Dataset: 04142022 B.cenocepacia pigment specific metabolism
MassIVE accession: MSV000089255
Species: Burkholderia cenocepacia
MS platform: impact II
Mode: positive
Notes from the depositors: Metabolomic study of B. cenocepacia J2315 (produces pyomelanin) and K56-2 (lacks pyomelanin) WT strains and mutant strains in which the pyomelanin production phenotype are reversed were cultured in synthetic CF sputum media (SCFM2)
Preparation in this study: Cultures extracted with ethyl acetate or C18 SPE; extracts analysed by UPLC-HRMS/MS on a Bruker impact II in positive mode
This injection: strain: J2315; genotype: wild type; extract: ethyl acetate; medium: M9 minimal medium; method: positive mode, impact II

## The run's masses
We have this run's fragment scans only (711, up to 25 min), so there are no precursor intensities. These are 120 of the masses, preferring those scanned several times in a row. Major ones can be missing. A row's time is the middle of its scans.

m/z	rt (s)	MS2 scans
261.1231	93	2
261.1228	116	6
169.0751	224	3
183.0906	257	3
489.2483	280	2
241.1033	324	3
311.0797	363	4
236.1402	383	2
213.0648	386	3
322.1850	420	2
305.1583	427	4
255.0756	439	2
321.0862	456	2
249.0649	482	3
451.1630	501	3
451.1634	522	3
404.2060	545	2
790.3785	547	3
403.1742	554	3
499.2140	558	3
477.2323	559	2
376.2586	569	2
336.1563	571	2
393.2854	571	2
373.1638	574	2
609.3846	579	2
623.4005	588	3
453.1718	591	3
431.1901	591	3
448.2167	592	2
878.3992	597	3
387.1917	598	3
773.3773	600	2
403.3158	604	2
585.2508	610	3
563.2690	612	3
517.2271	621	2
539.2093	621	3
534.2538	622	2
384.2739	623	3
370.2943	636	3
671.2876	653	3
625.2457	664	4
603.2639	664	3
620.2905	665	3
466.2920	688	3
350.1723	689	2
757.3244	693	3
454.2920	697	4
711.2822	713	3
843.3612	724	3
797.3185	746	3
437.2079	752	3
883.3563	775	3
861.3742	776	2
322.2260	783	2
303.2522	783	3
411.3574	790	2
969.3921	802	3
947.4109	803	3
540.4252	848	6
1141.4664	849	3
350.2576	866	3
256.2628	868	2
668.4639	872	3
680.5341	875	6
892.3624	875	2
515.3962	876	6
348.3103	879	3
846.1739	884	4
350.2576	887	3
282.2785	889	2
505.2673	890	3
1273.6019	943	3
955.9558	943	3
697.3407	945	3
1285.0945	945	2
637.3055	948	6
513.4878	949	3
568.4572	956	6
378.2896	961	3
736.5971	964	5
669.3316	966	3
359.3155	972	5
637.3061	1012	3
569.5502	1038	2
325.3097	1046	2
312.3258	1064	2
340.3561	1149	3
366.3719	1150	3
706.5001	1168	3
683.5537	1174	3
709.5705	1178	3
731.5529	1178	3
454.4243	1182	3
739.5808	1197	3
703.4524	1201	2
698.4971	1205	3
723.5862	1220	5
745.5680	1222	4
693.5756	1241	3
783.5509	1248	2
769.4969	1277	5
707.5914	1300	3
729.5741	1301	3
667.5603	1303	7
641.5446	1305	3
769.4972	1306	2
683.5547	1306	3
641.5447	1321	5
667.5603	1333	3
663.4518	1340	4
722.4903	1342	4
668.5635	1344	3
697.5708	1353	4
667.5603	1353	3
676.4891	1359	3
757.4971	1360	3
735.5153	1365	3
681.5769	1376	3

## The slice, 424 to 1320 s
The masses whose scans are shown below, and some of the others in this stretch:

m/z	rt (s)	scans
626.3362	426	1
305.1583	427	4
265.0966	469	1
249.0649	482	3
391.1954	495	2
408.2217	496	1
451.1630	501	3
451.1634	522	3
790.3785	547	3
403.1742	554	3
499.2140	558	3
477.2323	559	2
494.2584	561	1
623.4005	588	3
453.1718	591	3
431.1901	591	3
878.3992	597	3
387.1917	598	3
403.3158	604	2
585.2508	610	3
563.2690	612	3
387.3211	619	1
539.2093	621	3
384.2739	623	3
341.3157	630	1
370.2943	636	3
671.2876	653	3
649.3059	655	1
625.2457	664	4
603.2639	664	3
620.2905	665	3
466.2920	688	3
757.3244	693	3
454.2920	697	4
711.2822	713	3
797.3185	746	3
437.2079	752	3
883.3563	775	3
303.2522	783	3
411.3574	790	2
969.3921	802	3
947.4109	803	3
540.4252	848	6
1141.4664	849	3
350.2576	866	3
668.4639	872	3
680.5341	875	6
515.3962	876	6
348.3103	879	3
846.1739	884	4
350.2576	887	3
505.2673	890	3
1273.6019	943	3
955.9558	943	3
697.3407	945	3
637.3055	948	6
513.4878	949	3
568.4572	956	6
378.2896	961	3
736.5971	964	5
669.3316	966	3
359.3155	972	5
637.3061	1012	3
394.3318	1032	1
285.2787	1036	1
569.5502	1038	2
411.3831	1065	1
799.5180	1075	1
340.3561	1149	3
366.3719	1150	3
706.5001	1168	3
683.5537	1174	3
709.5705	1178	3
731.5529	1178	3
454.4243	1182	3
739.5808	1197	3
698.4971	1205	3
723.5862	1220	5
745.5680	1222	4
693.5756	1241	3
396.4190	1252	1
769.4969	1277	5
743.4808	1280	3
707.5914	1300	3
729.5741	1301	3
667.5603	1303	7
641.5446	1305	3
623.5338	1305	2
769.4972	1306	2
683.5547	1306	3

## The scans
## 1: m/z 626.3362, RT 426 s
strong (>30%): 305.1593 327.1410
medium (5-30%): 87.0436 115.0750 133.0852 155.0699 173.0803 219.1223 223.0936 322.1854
Ion C28H52NO14+, likely [2M+NH4]+ of C14H24O7; structure open. This ion alone may not settle the call.
Peaks:
- 327.1410 C16H23O7+
- 322.1854 C14H28NO7+
- 305.1593 C14H25O7+
- 219.1223 C10H19O5+
- 173.0803 C8H13O4+
- 155.0699 C8H11O3+
- 133.0852 C6H13O3+
- 115.0750 C6H11O2+
- 87.0436 C4H7O2+

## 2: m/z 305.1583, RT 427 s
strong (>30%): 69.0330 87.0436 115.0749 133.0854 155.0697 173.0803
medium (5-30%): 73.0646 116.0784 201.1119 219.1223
Comes out with scan 1, and together they fit one molecule, C14H24O7, as [2M+NH4]+ there and [M+H]+ here. [M+H]+ of C14H24O7; best candidate, uncertain: CCOC(=O)CC(C)OC(=O)CC(C)OC(=O)CC(C)O.
Possible structures for C14H24O7 [M+H]+ (probability):
- CCOC(=O)CC(C)OC(=O)CC(C)OC(=O)CC(C)O 64%
- other 36%
Peaks:
- 219.1223 C10H19O5+ loss of C4H6O2
- 201.1119 C10H17O4+
- 173.0803 C8H13O4+
- 155.0697 C8H11O3+
- 133.0854 C6H13O3+
- 115.0749 C6H11O2+
- 87.0436 C4H7O2+
- 73.0646 C4H9O+
- 69.0330 C4H5O+

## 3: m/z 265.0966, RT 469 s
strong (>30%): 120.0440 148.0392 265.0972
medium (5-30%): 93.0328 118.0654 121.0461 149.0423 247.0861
Ion C16H13N2O2+, likely [M+H]+ of C16H12N2O2; structure open.
Possible structures for C16H12N2O2 [M+H]+ (probability):
- O=C1Nc2ccccc2C(=O)N2c3ccccc3CC12 45%
- 2-hydroxy-2-(1H-indol-3-yl)-1H-indol-3-one, O=C1c2ccccc2NC1(O)c1c[nH]c2ccccc12 4%
- other 51%
Peaks:
- 265.0972 C16H13N2O2+ precursor
- 247.0861 C16H11N2O+ loss of H2O
- 148.0392 C8H6NO2+
- 120.0440 C7H6NO+
- 118.0654 C8H8N+
- 93.0328 C6H5O+

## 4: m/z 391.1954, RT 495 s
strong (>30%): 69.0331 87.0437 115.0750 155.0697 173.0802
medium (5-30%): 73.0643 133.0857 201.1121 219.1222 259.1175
Composition C18H31O9+; not identified further. This ion alone may not settle the call.
Peaks:
- 259.1175 C12H19O6+
- 219.1222 C10H19O5+
- 201.1121 C10H17O4+
- 173.0802 C8H13O4+
- 155.0697 C8H11O3+
- 133.0857 C6H13O3+
- 115.0750 C6H11O2+
- 87.0437 C4H7O2+
- 73.0643 C4H9O+
- 69.0331 C4H5O+

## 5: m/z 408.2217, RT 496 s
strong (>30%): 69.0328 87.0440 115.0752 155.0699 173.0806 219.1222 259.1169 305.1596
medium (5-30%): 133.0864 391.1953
Ion C18H34NO9+, likely [M+NH4]+ of C18H30O9; structure open.
Possible structures for C18H30O9 [M+NH4]+ (probability):
- CCOC(=O)CC(C)OC(=O)CC(C)OC(=O)CC(C)OC(=O)CC(C)O (in silico) 21%
- other 79%
Peaks:
- 391.1953 C18H31O9+ loss of NH3
- 305.1596 C14H25O7+
- 259.1169 C12H19O6+
- 219.1222 C10H19O5+
- 173.0806 C8H13O4+
- 155.0699 C8H11O3+
- 133.0864 C6H13O3+
- 115.0752 C6H11O2+
- 87.0440 C4H7O2+
- 69.0328 C4H5O+

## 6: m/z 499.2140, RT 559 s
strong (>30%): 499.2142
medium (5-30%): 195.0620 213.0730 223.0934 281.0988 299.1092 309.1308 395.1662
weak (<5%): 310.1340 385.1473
Ion C22H36NaO11+, likely [M+Na]+ of C22H36O11; structure open. Class: Carboxylic acids and derivatives.
Possible structures for C22H36O11 [M+Na]+ (probability):
- CCOC(=O)CC(C)OC(=O)CC(C)OC(=O)CC(C)OC(=O)CC(C)OC(=O)CC(C)O (in silico) 20%
- other 80%
Peaks:
- 499.2142 C22H36NaO11+ precursor
- 299.1092 C12H20NaO7+
- 281.0988 C12H18NaO6+
- 223.0934 C10H16NaO4+
- 213.0730 C8H14NaO5+
- 195.0620 C8H12NaO4+

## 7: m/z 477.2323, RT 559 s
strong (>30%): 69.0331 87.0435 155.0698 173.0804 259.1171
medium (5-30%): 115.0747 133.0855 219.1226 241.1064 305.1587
Comes out with scan 6, and the two masses fit one molecule, C22H36O11, as [M+Na]+ there and [M+H]+ here. So this ion is probably C22H37O11+.
Possible structures for C22H36O11 [M+H]+ (probability):
- CCOC(=O)CC(C)OC(=O)CC(C)OC(=O)CC(C)OC(=O)CC(C)OC(=O)CC(C)O (in silico) 18%
- other 82%
Peaks:
- 305.1587 C14H25O7+
- 259.1171 C12H19O6+
- 241.1064 C12H17O5+
- 219.1226 C10H19O5+
- 173.0804 C8H13O4+
- 155.0698 C8H11O3+
- 133.0855 C6H13O3+
- 115.0747 C6H11O2+
- 87.0435 C4H7O2+
- 69.0331 C4H5O+

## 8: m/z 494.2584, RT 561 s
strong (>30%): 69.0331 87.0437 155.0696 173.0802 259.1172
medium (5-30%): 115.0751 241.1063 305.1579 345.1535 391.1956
Appears at about the same time as scan 6, and the two masses fit one molecule, C22H36O11, as [M+Na]+ there and [M+NH4]+ here. The ion is then C22H40NO11+.
Peaks:
- 391.1956 C18H31O9+
- 345.1535 C16H25O8+
- 305.1579 C14H25O7+
- 259.1172 C12H19O6+
- 241.1063 C12H17O5+
- 173.0802 C8H13O4+
- 155.0696 C8H11O3+
- 115.0751 C6H11O2+
- 87.0437 C4H7O2+
- 69.0331 C4H5O+

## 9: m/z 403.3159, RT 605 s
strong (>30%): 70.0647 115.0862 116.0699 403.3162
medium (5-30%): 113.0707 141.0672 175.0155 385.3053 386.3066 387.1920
Ion C21H43N2O5+, likely [M+H]+ of C21H42N2O5; structure open.
Possible structures for C21H42N2O5 [M+H]+ (probability):
- CCCCCCCCCCCCCC(O)C(O)C(=O)NC(CCCN)C(=O)O (in silico) 13%
- NCCCC(NC(=O)CC(O)CCCCCCCCCCCCCO)C(=O)O (in silico) 7%
- other 80%
Peaks:
- 403.3162 C21H43N2O5+ precursor
- 385.3053 C21H41N2O4+ loss of H2O
- 116.0699 C5H10NO2+
- 115.0862 C5H11N2O+
- 113.0707 C5H9N2O+
- 70.0647 C4H8N+

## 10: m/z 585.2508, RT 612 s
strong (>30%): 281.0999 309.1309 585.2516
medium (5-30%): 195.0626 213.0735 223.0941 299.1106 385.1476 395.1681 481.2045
Ion C26H42NaO13+, likely [M+Na]+ of C26H42O13; structure open.
Possible structures for C26H42O13 [M+Na]+ (probability):
- CCOC(=O)CC(C)OC(=O)CC(C)OC(=O)CC(C)OC(=O)CC(C)OC(=O)CC(C)OC(=O)CC(C)O (in silico) 15%
- other 85%
Peaks:
- 585.2516 C26H42NaO13+ precursor
- 223.0941 C10H16NaO4+
- 213.0735 C8H14NaO5+
- 195.0626 C8H12NaO4+

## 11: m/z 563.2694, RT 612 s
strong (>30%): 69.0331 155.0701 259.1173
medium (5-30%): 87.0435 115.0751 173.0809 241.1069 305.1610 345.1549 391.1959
Elutes with scan 10, and together they fit one molecule, C26H42O13, as [M+Na]+ there and [M+H]+ here. So this ion is probably C26H43O13+.
Peaks:
- 391.1959 C18H31O9+
- 345.1549 C16H25O8+
- 259.1173 C12H19O6+
- 241.1069 C12H17O5+
- 173.0809 C8H13O4+
- 155.0701 C8H11O3+
- 115.0751 C6H11O2+
- 87.0435 C4H7O2+
- 69.0331 C4H5O+

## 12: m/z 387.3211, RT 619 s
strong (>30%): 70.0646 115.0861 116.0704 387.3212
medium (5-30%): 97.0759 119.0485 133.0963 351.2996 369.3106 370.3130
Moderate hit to 3-hydroxyhexadecanoyl ornithine, CCCCCCCCCCCCCC(O)CC(=O)NC(CCCN)C(=O)O; C21H42N2O4 as [M+H]+. The formula is firmer than the structure. Branching and double-bond position are not determined by this spectrum.
Peaks:
- 387.3212 C21H43N2O4+ precursor
- 369.3106 C21H41N2O3+ loss of H2O
- 351.2996 C21H39N2O2+ loss of 2 H2O
- 133.0963 C5H13N2O2+
- 116.0704 C5H10NO2+
- 115.0861 C5H11N2O+
- 70.0646 C4H8N+

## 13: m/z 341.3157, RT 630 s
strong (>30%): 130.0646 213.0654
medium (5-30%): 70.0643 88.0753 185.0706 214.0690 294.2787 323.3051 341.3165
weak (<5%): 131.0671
Mass differences fit H2O to 323.3051. By mass alone: 130.0646 C9H8N+, 88.0753 C4H10NO+, 70.0643 C4H8N+. Possible markers: 130.0646 (indole methylene), 70.0643 (proline immonium).

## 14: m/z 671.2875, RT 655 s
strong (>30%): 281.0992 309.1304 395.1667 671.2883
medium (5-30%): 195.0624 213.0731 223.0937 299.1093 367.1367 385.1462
Ion C30H48NaO15+, likely [M+Na]+ of C30H48O15; structure open.
Peaks:
- 671.2883 C30H48NaO15+ precursor
- 299.1093 C12H20NaO7+
- 223.0937 C10H16NaO4+
- 213.0731 C8H14NaO5+
- 195.0624 C8H12NaO4+

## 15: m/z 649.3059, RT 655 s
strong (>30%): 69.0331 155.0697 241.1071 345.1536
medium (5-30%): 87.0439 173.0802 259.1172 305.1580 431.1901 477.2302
Elutes with scan 14, and together they fit one molecule, C30H48O15, as [M+Na]+ there and [M+H]+ here. So this ion is probably C30H49O15+.
Peaks:
- 477.2302 C22H37O11+
- 431.1901 C20H31O10+
- 345.1536 C16H25O8+
- 305.1580 C14H25O7+
- 259.1172 C12H19O6+
- 241.1071 C12H17O5+
- 173.0802 C8H13O4+
- 155.0697 C8H11O3+
- 87.0439 C4H7O2+
- 69.0331 C4H5O+

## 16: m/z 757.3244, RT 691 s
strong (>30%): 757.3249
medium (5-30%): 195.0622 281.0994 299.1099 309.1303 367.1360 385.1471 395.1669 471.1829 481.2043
Ion C34H54NaO17+, likely [M+Na]+ of C34H54O17; structure open.
Possible structures for C34H54O17 [M+Na]+ (probability):
- CCOC(=O)CC(C)OC(=O)CC(C)OC(=O)CC(C)OC(=O)CC(C)OC(=O)CC(C)OC(=O)CC(C)OC(=O)CC(C)OC(=O)CC(C)O (in silico) 13%
- CC(CC(=O)O)OC(=O)CC(C)OC(=O)CC(C)OC(=O)CC(C)OC(=O)CC(C)OC(=O)CC(C)OC(=O)CC(C)OC(=O)CC(O)C(C)C (in silico) 6%
- other 81%
Peaks:
- 757.3249 C34H54NaO17+ precursor
- 195.0622 C8H12NaO4+

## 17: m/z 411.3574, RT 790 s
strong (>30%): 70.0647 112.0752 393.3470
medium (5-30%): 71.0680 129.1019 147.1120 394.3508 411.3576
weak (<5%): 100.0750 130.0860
Ion C24H47N2O3+, likely [M+H]+ of C24H46N2O3; structure open.
Peaks:
- 411.3576 C24H47N2O3+ precursor
- 393.3470 C24H45N2O2+ loss of H2O
- 147.1120 C6H15N2O2+
- 129.1019 C6H13N2O+
- 112.0752 C6H10NO+
- 100.0750 C5H10NO+
- 70.0647 C4H8N+

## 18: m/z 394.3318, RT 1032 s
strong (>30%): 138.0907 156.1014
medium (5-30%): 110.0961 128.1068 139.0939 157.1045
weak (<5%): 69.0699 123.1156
Ion C24H44NO3+, likely [M+H]+ of C24H43NO3; structure open.
Peaks:
- 156.1014 C8H14NO2+
- 138.0907 C8H12NO+
- 128.1068 C7H14NO+
- 110.0961 C7H12N+

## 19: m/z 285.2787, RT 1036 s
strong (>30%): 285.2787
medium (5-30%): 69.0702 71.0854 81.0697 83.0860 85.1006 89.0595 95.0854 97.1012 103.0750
Tentatively stearic acid, CCCCCCCCCCCCCCCCCC(=O)O or a related isomer (C18H36O2, [M+H]+).
Peaks:
- 285.2787 C18H37O2+ precursor
- 103.0750 C5H11O2+
- 97.1012 C7H13+
- 95.0854 C7H11+
- 85.1006 C6H13+
- 83.0860 C6H11+
- 81.0697 C6H9+
- 71.0854 C5H11+
- 69.0702 C5H9+

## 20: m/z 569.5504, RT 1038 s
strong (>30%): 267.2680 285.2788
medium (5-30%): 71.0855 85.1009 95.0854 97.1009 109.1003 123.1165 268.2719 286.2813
Elutes with scan 19, and together they fit one molecule, C18H36O2, as [M+H]+ there and [2M+H]+ here. So this ion is probably C36H73O4+.
Peaks:
- 285.2788 C18H37O2+
- 267.2680 C18H35O+
- 123.1165 C9H15+
- 109.1003 C8H13+
- 97.1009 C7H13+
- 95.0854 C7H11+
- 85.1009 C6H13+
- 71.0855 C5H11+

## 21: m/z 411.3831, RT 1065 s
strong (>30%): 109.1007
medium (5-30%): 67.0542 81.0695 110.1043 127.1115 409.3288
Composition C26H51O3+; not identified further.
Peaks:
- 127.1115 C8H15O+
- 109.1007 C8H13+
- 81.0695 C6H9+
- 67.0542 C5H7+

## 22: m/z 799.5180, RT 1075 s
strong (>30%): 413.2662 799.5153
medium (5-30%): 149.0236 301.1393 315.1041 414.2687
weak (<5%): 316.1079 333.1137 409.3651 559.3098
Ion C41H76NaO13+, likely [M+Na]+ of C41H76O13; structure open. This ion alone may not settle the call.
Peaks:
- 799.5153 C41H76NaO13+ precursor
- 333.1137 C12H22NaO9+
- 315.1041 C12H20NaO8+
- 149.0236 C8H5O3+

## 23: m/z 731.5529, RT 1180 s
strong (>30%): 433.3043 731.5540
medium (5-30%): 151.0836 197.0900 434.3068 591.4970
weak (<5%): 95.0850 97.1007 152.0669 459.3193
Ion formula probably C41H76N2NaO7+.
Peaks:
- 731.5540 C41H76N2NaO7+ precursor
- 459.3193 C25H44N2NaO4+
- 197.0900 C7H14N2NaO3+
- 152.0669 C6H11NNaO2+
- 151.0836 C6H12N2NaO+
- 97.1007 C7H13+
- 95.0850 C7H11+

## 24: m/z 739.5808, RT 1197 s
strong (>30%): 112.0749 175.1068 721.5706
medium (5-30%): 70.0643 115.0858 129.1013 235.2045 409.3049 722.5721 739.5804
Formula C42H78N2O8 ([M+H]+), rings plus double bonds: 5. No structure assigned.
Peaks:
- 739.5804 C42H79N2O8+ precursor
- 721.5706 C42H77N2O7+ loss of H2O
- 409.3049 C23H41N2O4+
- 235.2045 C16H27O+
- 175.1068 C7H15N2O3+
- 129.1013 C6H13N2O+
- 115.0858 C5H11N2O+
- 112.0749 C6H10NO+
- 70.0643 C4H8N+

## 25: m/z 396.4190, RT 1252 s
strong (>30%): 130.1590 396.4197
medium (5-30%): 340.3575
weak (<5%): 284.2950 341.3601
Ion C26H54NO+, likely [M+H]+ of C26H53NO; structure open.
Possible structures for C26H53NO [M+H]+ (probability):
- N,N-dibutyloctadecanamide, CCCCCCCCCCCCCCCCCC(=O)N(CCCC)CCCC 24%
- N,N-bis(2-methylpropyl)octadecanamide, CCCCCCCCCCCCCCCCCC(=O)N(CC(C)C)CC(C)C 21%
- N,N-di(butan-2-yl)octadecanamide, CCCCCCCCCCCCCCCCCC(=O)N(C(C)CC)C(C)CC 4%
- other 51%
Peaks:
- 396.4197 C26H54NO+ precursor
- 340.3575 C22H46NO+ loss of C4H8
- 284.2950 C18H38NO+
- 130.1590 C8H20N+

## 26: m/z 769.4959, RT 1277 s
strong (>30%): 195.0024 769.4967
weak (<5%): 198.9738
Ion C40H75NaO10P+, likely [M+Na]+ of C40H75O10P; structure open. A better scan would help confirm this.
Peaks:
- 769.4967 C40H75NaO10P+ precursor
- 195.0024 C3H9NaO6P+

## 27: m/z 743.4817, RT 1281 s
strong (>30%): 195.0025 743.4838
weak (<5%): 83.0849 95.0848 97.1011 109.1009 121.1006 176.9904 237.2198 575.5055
Ion C38H73NaO10P+, likely [M+Na]+ of C38H73O10P; structure open. Class: Glycerophospholipids.
Peaks:
- 743.4838 C38H73NaO10P+ precursor
- 575.5055 C37H67O4+
- 195.0025 C3H9NaO6P+
- 95.0848 C7H11+

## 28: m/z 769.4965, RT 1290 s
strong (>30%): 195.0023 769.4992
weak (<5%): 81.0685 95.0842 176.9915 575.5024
Ion C40H75NaO10P+, likely [M+Na]+ of C40H75O10P; structure open.
Peaks:
- 769.4992 C40H75NaO10P+ precursor
- 195.0023 C3H9NaO6P+

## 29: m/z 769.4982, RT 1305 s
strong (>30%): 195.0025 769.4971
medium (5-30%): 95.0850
Ion C40H75NaO10P+, likely [M+Na]+ of C40H75O10P; structure open. Class: Glycerophospholipids.
Peaks:
- 769.4971 C40H75NaO10P+ precursor
- 195.0025 C3H9NaO6P+
- 95.0850 C7H11+

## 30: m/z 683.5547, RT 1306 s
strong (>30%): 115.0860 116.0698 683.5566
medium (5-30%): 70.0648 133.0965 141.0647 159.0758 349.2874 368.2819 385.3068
Ion C39H75N2O7+, likely [M+H]+ of C39H74N2O7; structure open.
Peaks:
- 683.5566 C39H75N2O7+ precursor
- 385.3068 C21H41N2O4+
- 349.2874 C26H37+
- 159.0758 C6H11N2O3+
- 141.0647 C6H9N2O2+
- 133.0965 C5H13N2O2+
- 116.0698 C5H10NO2+
- 115.0860 C5H11N2O+
- 70.0648 C4H8N+

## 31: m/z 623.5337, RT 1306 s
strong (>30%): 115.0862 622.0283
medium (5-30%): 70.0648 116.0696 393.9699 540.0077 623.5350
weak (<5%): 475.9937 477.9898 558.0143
Composition C37H71N2O5+; not identified further. A better scan would help confirm this. Much of the strong signal is not assigned to this ion.

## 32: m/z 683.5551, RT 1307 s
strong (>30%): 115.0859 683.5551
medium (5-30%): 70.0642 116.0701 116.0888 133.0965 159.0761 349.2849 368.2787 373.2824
Ion C39H75N2O7+, likely [M+H]+ of C39H74N2O7; structure open. Class: Carboxylic acids and derivatives.
Peaks:
- 683.5551 C39H75N2O7+ precursor
- 373.2824 C23H37N2O2+
- 368.2787 C21H38NO4+
- 349.2849 C21H37N2O2+
- 159.0761 C6H11N2O3+
- 133.0965 C5H13N2O2+
- 116.0701 C5H10NO2+
- 115.0859 C5H11N2O+
- 70.0642 C4H8N+

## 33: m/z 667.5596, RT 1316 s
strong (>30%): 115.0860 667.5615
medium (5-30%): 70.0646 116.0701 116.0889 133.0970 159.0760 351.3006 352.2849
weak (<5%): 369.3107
Ion C39H75N2O6+, likely [M+H]+ of C39H74N2O6; structure open.
Possible structures for C39H74N2O6 [M+H]+ (probability):
- CCCCCCC=CCCCCCCCC(O)CC(=O)OC(CCCCCCCCCCCCC)CC(=O)NC(CCCN)C(=O)O (in silico) 11%
- other 89%
Peaks:
- 667.5615 C39H75N2O6+ precursor
- 369.3107 C21H41N2O3+
- 352.2849 C21H38NO3+
- 351.3006 C21H39N2O2+
- 159.0760 C6H11N2O3+
- 133.0970 C5H13N2O2+
- 116.0701 C5H10NO2+
- 115.0860 C5H11N2O+
- 70.0646 C4H8N+

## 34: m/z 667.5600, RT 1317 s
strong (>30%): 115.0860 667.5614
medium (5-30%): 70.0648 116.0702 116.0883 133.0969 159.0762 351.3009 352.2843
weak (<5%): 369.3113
Ion C39H75N2O6+, likely [M+H]+ of C39H74N2O6; structure open. Class: Carboxylic acids and derivatives.
Possible structures for C39H74N2O6 [M+H]+ (probability):
- CCCCCCC=CCCCCCCCC(O)CC(=O)OC(CCCCCCCCCCCCC)CC(=O)NC(CCCN)C(=O)O (in silico) 11%
- other 89%
Peaks:
- 667.5614 C39H75N2O6+ precursor
- 369.3113 C21H41N2O3+
- 352.2843 C21H38NO3+
- 159.0762 C6H11N2O3+
- 133.0969 C5H13N2O2+
- 116.0702 C5H10NO2+
- 115.0860 C5H11N2O+
- 70.0648 C4H8N+

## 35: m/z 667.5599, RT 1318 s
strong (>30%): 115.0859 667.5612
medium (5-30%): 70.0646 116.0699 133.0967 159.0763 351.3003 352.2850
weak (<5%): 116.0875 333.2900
Ion C39H75N2O6+, likely [M+H]+ of C39H74N2O6; structure open. Class: Carboxylic acids and derivatives.
Possible structures for C39H74N2O6 [M+H]+ (probability):
- CCCCCCC=CCCCCCCCC(O)CC(=O)OC(CCCCCCCCCCCCC)CC(=O)NC(CCCN)C(=O)O (in silico) 11%
- other 89%
Peaks:
- 667.5612 C39H75N2O6+ precursor
- 352.2850 C21H38NO3+
- 351.3003 C21H39N2O2+
- 333.2900 C21H37N2O+
- 159.0763 C6H11N2O3+
- 133.0967 C5H13N2O2+
- 116.0699 C5H10NO2+
- 115.0859 C5H11N2O+
- 70.0646 C4H8N+

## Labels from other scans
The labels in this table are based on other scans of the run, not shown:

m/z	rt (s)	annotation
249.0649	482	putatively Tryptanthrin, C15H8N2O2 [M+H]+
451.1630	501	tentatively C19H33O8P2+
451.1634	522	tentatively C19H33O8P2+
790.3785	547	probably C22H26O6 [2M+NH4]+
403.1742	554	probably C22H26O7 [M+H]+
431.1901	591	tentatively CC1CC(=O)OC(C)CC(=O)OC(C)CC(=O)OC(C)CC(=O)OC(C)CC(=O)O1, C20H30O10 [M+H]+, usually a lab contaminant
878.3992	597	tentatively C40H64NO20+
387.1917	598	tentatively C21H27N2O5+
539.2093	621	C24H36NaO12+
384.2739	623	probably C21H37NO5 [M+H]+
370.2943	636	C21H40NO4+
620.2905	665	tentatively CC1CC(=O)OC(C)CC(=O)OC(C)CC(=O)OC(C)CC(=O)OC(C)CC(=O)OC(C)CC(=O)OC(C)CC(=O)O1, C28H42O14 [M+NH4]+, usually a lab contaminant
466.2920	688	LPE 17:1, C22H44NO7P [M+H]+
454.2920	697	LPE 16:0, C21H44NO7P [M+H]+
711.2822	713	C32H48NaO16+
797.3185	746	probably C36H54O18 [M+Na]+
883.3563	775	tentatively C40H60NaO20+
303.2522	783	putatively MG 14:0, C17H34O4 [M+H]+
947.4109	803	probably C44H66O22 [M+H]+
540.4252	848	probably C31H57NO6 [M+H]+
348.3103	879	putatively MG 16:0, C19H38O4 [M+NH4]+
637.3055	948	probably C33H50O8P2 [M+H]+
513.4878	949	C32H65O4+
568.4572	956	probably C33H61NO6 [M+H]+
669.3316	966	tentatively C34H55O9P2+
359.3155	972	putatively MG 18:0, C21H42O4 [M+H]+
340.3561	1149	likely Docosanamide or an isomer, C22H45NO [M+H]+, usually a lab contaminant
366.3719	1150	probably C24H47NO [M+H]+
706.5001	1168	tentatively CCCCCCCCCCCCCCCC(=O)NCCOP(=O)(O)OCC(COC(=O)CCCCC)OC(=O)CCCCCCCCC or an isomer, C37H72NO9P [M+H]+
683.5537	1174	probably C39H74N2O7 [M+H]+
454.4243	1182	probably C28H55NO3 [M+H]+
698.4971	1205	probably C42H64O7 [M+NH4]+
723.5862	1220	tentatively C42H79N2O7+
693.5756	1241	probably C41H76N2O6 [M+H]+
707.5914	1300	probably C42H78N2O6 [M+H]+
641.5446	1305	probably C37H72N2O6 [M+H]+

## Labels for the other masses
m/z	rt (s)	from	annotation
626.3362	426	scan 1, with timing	probably [2M+NH4]+ of the molecule that gives 305.1583 (tentatively CCOC(=O)CC(C)OC(=O)CC(C)OC(=O)CC(C)O), usually a lab contaminant
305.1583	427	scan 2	tentatively CCOC(=O)CC(C)OC(=O)CC(C)OC(=O)CC(C)O, C14H24O7 [M+H]+, usually a lab contaminant
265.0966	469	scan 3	probably C16H12N2O2 [M+H]+
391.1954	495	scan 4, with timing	probably [M+H]+ of the molecule that gives 408.2217 (C18H30O9)
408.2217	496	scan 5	probably C18H30O9 [M+NH4]+
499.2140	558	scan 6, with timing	probably [M+Na]+ of the molecule that gives 477.2323 (C22H36O11)
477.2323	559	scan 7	probably C22H36O11 [M+H]+
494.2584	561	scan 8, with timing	probably [M+NH4]+ of the molecule that gives 477.2323 (C22H36O11)
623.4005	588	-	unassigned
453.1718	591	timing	probably [M+Na]+ of the molecule that gives 431.1901 (C20H30O10), usually a lab contaminant
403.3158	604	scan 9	probably C21H42N2O5 [M+H]+
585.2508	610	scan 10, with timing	probably [M+Na]+ of the molecule that gives 563.2690 (C26H42O13)
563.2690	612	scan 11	probably C26H42O13 [M+H]+
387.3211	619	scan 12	tentatively 3-hydroxyhexadecanoyl ornithine or an isomer, C21H42N2O4 [M+H]+
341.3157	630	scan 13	unassigned
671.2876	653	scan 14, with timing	probably [M+Na]+ of the molecule that gives 649.3059 (C30H48O15)
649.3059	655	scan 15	probably C30H48O15 [M+H]+
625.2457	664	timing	probably [M+Na]+ of the molecule that gives 620.2905 (C28H42O14), usually a lab contaminant
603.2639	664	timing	probably [M+H]+ of the molecule that gives 620.2905 (C28H42O14), usually a lab contaminant
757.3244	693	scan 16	probably C34H54O17 [M+Na]+
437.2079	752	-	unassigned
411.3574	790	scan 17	probably C24H46N2O3 [M+H]+
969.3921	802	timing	probably [M+Na]+ of the molecule that gives 947.4109 (C44H66O22)
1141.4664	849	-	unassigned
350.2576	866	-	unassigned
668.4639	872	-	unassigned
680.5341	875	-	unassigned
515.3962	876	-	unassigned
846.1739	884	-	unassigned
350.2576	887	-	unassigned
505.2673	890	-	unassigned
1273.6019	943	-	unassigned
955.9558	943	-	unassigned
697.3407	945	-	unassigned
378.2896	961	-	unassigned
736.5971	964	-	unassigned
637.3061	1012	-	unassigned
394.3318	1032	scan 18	probably C24H43NO3 [M+H]+
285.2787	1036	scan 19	tentatively stearic acid or an isomer, C18H36O2 [M+H]+
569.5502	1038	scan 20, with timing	probably [2M+H]+ of the molecule that gives 285.2787 (tentatively stearic acid or an isomer)
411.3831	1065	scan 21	C26H51O3+
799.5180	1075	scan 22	probably C41H76O13 [M+Na]+
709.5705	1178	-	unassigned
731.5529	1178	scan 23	tentatively C41H76N2NaO7+
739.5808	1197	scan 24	probably C42H78N2O8 [M+H]+
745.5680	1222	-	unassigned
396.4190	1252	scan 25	probably C26H53NO [M+H]+
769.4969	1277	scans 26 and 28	probably C40H75O10P [M+Na]+
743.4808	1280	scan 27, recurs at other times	probably C38H73O10P [M+Na]+ (perhaps background, or a peak's tail)
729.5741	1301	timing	probably [M+Na]+ of the molecule that gives 707.5914 (C42H78N2O6)
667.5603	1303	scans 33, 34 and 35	probably C39H74N2O6 [M+H]+
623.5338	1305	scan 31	probably C37H71N2O5+ (the spectrum may be mixed)
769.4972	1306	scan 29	probably C40H75O10P [M+Na]+
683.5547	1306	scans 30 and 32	probably C39H74N2O7 [M+H]+

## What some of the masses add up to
- At 427 s, 2 masses probably come from one molecule, tentatively CCOC(=O)CC(C)OC(=O)CC(C)OC(=O)CC(C)O (C14H24O7), usually a lab contaminant: 305.1583 [M+H]+ and 626.3362 [2M+NH4]+.
- At 496 s, 2 masses probably come from one molecule, C18H30O9: 408.2217 [M+NH4]+ and 391.1954 [M+H]+.
- At 559 s, 3 masses probably come from one molecule, C22H36O11: 477.2323 [M+H]+, 499.2140 [M+Na]+ and 494.2584 [M+NH4]+.
- At 591 s, 2 masses probably come from one molecule, tentatively CC1CC(=O)OC(C)CC(=O)OC(C)CC(=O)OC(C)CC(=O)OC(C)CC(=O)O1 (C20H30O10), usually a lab contaminant: 431.1901 [M+H]+ and 453.1718 [M+Na]+.
- At 612 s, 2 masses probably come from one molecule, C26H42O13: 563.2690 [M+H]+ and 585.2508 [M+Na]+.
- At 655 s, 2 masses probably come from one molecule, C30H48O15: 649.3059 [M+H]+ and 671.2876 [M+Na]+.
- At 665 s, 3 masses probably come from one molecule, tentatively CC1CC(=O)OC(C)CC(=O)OC(C)CC(=O)OC(C)CC(=O)OC(C)CC(=O)OC(C)CC(=O)OC(C)CC(=O)O1 (C28H42O14), usually a lab contaminant: 620.2905 [M+NH4]+, 603.2639 [M+H]+ and 625.2457 [M+Na]+.
- At 803 s, 2 masses probably come from one molecule, C44H66O22: 947.4109 [M+H]+ and 969.3921 [M+Na]+.
- At 1036 s, 2 masses probably come from one molecule, tentatively stearic acid or an isomer (C18H36O2): 285.2787 [M+H]+ and 569.5502 [2M+H]+.
- At 1300 s, 2 masses probably come from one molecule, C42H78N2O6: 707.5914 [M+H]+ and 729.5741 [M+Na]+.